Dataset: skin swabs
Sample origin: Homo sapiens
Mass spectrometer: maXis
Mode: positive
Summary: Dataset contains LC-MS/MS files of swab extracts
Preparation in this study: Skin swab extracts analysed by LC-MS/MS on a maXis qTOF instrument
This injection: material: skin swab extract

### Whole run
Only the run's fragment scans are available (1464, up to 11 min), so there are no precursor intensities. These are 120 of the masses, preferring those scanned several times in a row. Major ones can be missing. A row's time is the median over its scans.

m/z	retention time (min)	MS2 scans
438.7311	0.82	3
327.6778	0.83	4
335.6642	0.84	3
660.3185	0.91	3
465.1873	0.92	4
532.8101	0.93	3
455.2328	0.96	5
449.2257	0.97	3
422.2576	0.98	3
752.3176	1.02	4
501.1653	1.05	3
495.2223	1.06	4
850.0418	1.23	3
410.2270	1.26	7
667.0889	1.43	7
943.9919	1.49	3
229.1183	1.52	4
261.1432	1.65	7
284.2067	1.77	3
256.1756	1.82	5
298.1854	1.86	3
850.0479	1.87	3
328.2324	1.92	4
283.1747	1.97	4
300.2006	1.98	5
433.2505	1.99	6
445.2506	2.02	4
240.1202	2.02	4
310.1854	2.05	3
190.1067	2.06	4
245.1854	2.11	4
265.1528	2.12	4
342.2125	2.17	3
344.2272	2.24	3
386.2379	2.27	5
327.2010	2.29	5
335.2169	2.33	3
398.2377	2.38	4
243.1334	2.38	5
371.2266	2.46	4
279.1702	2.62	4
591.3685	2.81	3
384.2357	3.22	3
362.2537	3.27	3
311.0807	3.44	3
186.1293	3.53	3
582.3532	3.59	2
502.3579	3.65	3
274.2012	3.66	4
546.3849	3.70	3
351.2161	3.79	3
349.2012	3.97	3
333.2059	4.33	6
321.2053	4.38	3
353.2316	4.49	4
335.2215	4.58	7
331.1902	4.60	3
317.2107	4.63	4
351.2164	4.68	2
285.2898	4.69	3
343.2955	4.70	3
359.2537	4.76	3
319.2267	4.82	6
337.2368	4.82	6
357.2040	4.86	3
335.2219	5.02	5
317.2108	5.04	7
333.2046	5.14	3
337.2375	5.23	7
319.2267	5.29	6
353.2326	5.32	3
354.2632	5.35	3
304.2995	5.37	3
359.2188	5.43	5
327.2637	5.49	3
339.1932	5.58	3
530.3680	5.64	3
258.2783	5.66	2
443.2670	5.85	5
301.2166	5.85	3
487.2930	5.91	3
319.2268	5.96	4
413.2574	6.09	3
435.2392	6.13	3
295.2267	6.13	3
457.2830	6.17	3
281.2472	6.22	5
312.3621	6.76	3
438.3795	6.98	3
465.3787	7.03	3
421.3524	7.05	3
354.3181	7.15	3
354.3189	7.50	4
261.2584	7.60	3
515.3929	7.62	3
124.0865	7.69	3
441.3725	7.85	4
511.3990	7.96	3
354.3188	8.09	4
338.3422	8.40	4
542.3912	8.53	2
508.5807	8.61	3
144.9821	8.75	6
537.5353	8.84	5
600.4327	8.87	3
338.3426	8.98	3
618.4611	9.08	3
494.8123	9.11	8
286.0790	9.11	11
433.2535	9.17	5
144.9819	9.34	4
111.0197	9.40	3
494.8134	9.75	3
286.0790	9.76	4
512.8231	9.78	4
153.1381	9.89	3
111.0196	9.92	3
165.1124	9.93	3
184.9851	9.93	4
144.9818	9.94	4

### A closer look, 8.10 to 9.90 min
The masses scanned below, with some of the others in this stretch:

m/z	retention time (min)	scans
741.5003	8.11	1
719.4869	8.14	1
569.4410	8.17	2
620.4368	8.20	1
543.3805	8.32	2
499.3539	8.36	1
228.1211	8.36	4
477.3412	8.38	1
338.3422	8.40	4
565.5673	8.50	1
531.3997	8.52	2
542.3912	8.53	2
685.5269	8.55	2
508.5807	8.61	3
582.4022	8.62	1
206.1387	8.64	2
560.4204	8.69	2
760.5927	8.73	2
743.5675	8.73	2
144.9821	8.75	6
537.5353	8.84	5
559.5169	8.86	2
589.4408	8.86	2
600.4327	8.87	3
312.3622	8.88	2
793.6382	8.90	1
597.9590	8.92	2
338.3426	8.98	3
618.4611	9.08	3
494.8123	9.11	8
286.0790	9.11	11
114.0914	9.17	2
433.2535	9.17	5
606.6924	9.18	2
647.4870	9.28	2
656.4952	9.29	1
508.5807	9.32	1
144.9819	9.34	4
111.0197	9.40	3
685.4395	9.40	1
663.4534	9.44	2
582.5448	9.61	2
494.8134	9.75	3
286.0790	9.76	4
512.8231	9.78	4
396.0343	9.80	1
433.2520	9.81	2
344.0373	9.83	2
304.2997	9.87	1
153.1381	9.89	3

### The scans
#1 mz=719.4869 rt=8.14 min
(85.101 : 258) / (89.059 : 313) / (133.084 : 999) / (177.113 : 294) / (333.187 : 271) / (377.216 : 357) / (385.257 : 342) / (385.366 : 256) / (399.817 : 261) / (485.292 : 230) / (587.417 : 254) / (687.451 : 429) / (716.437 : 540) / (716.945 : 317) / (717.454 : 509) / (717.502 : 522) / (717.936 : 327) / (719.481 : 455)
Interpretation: By mass alone: 89.059 C4H9O2+, 85.101 C6H13+. Often a marker: 89.059 (polyethylene glycol unit); isomers are possible. No formula scored well. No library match.

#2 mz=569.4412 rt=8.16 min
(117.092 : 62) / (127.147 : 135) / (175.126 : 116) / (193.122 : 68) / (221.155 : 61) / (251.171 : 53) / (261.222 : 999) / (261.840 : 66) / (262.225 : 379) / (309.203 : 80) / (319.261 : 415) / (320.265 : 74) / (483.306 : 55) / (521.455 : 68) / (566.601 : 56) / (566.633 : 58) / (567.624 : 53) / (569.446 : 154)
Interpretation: By mass alone: 127.147 C9H19+, 117.092 C6H13O2+. No formula scored well. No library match.

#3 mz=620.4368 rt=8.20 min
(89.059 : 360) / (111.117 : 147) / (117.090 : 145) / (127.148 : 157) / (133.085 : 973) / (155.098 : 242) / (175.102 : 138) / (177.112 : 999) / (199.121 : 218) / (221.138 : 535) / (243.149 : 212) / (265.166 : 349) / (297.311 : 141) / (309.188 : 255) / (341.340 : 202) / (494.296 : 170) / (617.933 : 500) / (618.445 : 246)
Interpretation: By mass alone: 127.148 C9H19+, 111.117 C8H15+, 89.059 C4H9O2+. Often a marker: 89.059 (polyethylene glycol unit); isomers are possible. No formula scored well. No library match.

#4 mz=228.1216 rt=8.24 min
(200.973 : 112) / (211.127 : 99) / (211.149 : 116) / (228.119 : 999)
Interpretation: Best ion formula, uncertain: C9H19NNaO4+. Another ion of the same compound would help confirm this.

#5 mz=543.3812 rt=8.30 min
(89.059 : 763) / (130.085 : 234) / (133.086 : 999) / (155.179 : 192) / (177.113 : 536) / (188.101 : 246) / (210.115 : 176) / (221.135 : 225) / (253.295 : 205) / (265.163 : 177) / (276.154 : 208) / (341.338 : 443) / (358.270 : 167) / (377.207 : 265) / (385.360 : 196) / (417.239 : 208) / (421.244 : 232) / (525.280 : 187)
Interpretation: By mass alone: 155.179 C11H23+, 89.059 C4H9O2+. Often a marker: 89.059 (polyethylene glycol unit); isomers are possible. No formula scored well. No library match.

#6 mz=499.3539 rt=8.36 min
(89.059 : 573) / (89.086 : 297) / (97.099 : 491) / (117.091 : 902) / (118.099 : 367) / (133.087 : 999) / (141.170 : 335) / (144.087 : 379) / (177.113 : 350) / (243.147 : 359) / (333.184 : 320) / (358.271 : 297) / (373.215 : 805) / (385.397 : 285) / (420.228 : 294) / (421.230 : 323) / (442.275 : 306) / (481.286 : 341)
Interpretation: By mass alone: 118.099 C4H12N3O+, 89.059 C4H9O2+. Often a marker: 89.059 (polyethylene glycol unit); isomers are possible. No formula scored well. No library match.

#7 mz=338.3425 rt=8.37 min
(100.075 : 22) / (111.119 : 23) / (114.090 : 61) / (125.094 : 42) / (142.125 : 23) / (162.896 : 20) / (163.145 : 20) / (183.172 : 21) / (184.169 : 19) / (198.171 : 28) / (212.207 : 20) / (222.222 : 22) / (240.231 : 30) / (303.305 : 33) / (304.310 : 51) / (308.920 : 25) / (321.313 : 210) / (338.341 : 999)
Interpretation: Probably FA 22:1 amide, C22H43NO, as [M+H]+. Estimated probability 0.79.
Peak formulas, by exact mass:
100.075 C5H10NO+
111.119 C8H15+
114.090 C6H12NO+
125.094 C8H13O+
184.169 C11H22NO+
222.222 C15H28N+
240.231 C15H30NO+ loss of C7H14
303.305 C22H39+ loss of H2O + NH3
321.313 C22H41O+ loss of NH3
338.341 C22H44NO+ (precursor)

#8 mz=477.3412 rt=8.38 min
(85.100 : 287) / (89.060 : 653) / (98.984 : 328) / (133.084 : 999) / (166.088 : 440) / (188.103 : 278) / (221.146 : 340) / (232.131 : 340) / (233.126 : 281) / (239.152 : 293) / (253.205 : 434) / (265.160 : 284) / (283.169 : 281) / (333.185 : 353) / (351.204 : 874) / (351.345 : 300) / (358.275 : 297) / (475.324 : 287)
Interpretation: By mass alone: 89.060 C4H9O2+, 85.100 C6H13+. Often a marker: 89.060 (polyethylene glycol unit); isomers are possible. No formula scored well. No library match.

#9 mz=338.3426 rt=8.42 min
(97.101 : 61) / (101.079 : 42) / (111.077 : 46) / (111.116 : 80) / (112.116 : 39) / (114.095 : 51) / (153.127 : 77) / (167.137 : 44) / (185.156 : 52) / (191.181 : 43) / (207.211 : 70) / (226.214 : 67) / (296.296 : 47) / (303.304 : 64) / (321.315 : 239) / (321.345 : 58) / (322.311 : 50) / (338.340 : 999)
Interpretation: Tentatively the lipid FA 22:1 amide (C22H43NO, [M+H]+). Estimated probability 0.69.
Peak formulas, by exact mass:
97.101 C7H13+
111.116 C8H15+
153.127 C10H17O+
207.211 C15H27+
226.214 C14H28NO+
296.296 C19H38NO+ loss of C3H6
303.304 C22H39+ loss of H2O + NH3
321.315 C22H41O+ loss of NH3
322.311 C21H40NO+ loss of CH4
338.340 C22H44NO+ (precursor)

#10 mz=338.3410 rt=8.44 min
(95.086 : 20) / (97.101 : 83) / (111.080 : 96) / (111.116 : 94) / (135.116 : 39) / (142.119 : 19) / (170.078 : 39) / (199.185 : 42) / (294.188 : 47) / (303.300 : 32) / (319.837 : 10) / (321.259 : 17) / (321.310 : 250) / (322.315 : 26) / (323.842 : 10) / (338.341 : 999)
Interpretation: Best ion formula, uncertain: C22H44NO+.

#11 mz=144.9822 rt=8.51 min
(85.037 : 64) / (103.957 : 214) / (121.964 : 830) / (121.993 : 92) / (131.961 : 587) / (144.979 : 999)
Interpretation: Likely iron adduct ion: FeC3H7NO2+. Estimated probability 0.95.

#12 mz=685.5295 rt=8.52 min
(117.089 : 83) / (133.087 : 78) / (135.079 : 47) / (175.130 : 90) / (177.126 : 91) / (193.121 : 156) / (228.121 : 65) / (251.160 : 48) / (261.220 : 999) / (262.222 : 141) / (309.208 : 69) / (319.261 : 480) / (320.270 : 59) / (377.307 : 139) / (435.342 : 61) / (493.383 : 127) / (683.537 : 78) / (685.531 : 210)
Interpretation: Ranked ion formulas (unconfirmed): C37H73N4O5S+ 0.14. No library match.

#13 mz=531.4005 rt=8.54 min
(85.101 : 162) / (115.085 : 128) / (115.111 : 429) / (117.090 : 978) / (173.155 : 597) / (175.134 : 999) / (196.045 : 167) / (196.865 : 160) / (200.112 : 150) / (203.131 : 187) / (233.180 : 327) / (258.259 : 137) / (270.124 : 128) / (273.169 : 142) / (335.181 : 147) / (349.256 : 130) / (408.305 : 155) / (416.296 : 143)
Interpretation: By mass alone: 173.155 C10H21O2+, 115.085 C5H11N2O+, 85.101 C6H13+. No formula scored well. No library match.

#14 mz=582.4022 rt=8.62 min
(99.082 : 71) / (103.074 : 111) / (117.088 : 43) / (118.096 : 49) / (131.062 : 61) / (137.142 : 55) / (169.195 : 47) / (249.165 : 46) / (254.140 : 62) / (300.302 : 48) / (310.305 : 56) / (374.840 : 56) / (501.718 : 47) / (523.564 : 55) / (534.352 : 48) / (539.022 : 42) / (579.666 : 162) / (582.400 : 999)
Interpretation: By mass alone: 169.195 C12H25+, 118.096 C4H12N3O+. No formula scored well. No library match.

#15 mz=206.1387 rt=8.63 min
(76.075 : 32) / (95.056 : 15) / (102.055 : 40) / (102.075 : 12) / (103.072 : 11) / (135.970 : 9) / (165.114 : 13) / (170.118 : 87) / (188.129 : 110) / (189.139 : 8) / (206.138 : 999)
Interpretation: Likely Dexpanthenol, CC(C)(CO)C(O)C(=O)NCCCO (C9H19NO4, [M+H]+). Estimated probability 0.80.
Chance of each structure for C9H19NO4 [M+H]+:
Dexpanthenol, CC(C)(CO)C(O)C(=O)NCCCO 80%
not listed 20%
Peak formulas, by exact mass:
76.075 C3H10NO+
102.055 C4H8NO2+
165.114 C7H17O4+ loss of C2H3N
170.118 C9H16NO2+ loss of 2 H2O
188.129 C9H18NO3+ loss of H2O
206.138 C9H20NO4+ (precursor)

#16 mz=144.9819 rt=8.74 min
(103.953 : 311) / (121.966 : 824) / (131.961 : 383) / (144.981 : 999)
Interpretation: Likely inorganic or metal-containing ion. Estimated probability 0.80.

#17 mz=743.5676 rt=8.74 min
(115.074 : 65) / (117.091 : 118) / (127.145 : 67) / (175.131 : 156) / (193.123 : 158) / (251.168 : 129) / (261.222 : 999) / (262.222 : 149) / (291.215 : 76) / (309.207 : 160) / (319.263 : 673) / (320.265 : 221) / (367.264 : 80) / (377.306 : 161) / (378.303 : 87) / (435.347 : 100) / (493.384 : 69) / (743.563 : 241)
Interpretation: Ranked ion formulas (unconfirmed): C41H80N2O7P+ 0.08. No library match.

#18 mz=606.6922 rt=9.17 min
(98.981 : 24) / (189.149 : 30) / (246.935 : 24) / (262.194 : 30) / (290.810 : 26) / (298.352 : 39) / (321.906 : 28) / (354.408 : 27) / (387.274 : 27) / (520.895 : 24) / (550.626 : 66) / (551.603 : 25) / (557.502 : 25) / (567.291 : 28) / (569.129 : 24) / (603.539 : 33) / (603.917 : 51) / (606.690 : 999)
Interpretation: Best ion formula, uncertain: C42H88N+. A better scan would help confirm this.

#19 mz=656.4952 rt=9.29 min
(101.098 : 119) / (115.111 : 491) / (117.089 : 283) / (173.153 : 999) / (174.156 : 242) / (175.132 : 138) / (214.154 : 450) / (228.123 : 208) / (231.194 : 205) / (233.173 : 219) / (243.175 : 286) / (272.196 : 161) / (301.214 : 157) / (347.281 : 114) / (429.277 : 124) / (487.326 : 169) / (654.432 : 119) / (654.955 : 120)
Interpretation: Best ion formula, uncertain: C33H70NO11+. A better scan would help confirm this. Estimated probability 0.83.
Peak formulas, by exact mass:
115.111 C7H15O+
117.089 C6H13O2+
173.153 C10H21O2+
175.132 C9H19O3+
228.123 C11H18NO4+
231.194 C13H27O3+
233.173 C12H25O4+
243.175 C17H23O+
301.214 C20H29O2+
347.281 C19H39O5+

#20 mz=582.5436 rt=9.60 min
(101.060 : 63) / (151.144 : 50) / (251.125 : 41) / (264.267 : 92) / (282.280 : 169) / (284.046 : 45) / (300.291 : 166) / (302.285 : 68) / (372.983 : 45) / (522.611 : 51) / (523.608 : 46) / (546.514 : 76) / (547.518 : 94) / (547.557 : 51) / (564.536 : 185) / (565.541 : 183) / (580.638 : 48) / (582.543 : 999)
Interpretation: Ion formula C36H72NO4+; adduct and structure open. Estimated probability 0.98.
Peak formulas, by exact mass:
101.060 C5H9O2+
264.267 C18H34N+
282.280 C18H36NO+
300.291 C18H38NO2+
302.285 C21H36N+
564.536 C36H70NO3+ loss of H2O
582.543 C36H72NO4+ (precursor)

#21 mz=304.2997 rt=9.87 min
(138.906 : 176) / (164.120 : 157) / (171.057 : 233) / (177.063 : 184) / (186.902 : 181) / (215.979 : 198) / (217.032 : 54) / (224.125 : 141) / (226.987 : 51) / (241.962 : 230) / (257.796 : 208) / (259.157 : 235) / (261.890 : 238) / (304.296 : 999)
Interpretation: Ion formula C21H38N+; adduct and structure open. A better scan would help confirm this. Some main peaks are unassigned, so the spectrum may be mixed.

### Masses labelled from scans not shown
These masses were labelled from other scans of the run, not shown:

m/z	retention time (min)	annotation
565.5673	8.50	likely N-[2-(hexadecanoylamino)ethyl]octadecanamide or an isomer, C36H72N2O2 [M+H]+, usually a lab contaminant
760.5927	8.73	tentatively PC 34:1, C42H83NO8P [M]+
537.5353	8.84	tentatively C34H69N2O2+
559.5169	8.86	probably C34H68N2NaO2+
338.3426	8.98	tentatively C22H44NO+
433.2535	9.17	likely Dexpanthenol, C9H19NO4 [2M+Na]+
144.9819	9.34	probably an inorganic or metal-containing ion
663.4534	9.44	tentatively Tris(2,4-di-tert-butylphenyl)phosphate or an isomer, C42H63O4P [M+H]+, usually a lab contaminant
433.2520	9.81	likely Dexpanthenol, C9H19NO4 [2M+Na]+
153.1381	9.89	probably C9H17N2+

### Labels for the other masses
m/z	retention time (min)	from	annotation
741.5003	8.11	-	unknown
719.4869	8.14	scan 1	unknown
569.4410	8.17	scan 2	unknown
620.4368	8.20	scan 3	unknown
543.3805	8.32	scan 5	unknown
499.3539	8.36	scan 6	unknown
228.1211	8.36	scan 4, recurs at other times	tentatively C9H19NNaO4+ (perhaps background, or a peak's tail)
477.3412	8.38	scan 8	unknown
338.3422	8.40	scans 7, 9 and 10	likely FA 22:1 amide, C22H43NO [M+H]+, usually a lab contaminant
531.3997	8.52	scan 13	unknown
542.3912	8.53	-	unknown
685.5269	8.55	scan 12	unknown
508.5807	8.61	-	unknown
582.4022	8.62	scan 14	unknown
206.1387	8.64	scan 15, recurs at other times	likely Dexpanthenol, C9H19NO4 [M+H]+ (perhaps background, or a peak's tail)
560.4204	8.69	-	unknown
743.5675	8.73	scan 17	unknown
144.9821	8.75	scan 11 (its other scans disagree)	probably an iron adduct ion
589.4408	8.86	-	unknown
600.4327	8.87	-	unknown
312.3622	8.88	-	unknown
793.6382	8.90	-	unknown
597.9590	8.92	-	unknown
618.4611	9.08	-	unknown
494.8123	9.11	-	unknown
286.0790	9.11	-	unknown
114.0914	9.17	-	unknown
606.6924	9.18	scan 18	tentatively C42H88N+
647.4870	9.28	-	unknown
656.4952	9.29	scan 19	tentatively C33H70NO11+
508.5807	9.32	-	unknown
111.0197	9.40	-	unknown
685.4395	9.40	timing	probably [M+Na]+ of the molecule that gives 663.4534 (tentatively Tris(2,4-di-tert-butylphenyl)phosphate or an isomer), usually a lab contaminant
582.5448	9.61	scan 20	C36H72NO4+
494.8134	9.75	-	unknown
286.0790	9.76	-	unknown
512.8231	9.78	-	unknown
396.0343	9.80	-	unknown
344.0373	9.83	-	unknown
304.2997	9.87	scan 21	probably C21H38N+ (the spectrum may be mixed)

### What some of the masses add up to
- At 9.44 min, 2 masses probably come from one molecule, tentatively Tris(2,4-di-tert-butylphenyl)phosphate or an isomer (C42H63O4P), usually a lab contaminant: 663.4534 [M+H]+ and 685.4395 [M+Na]+.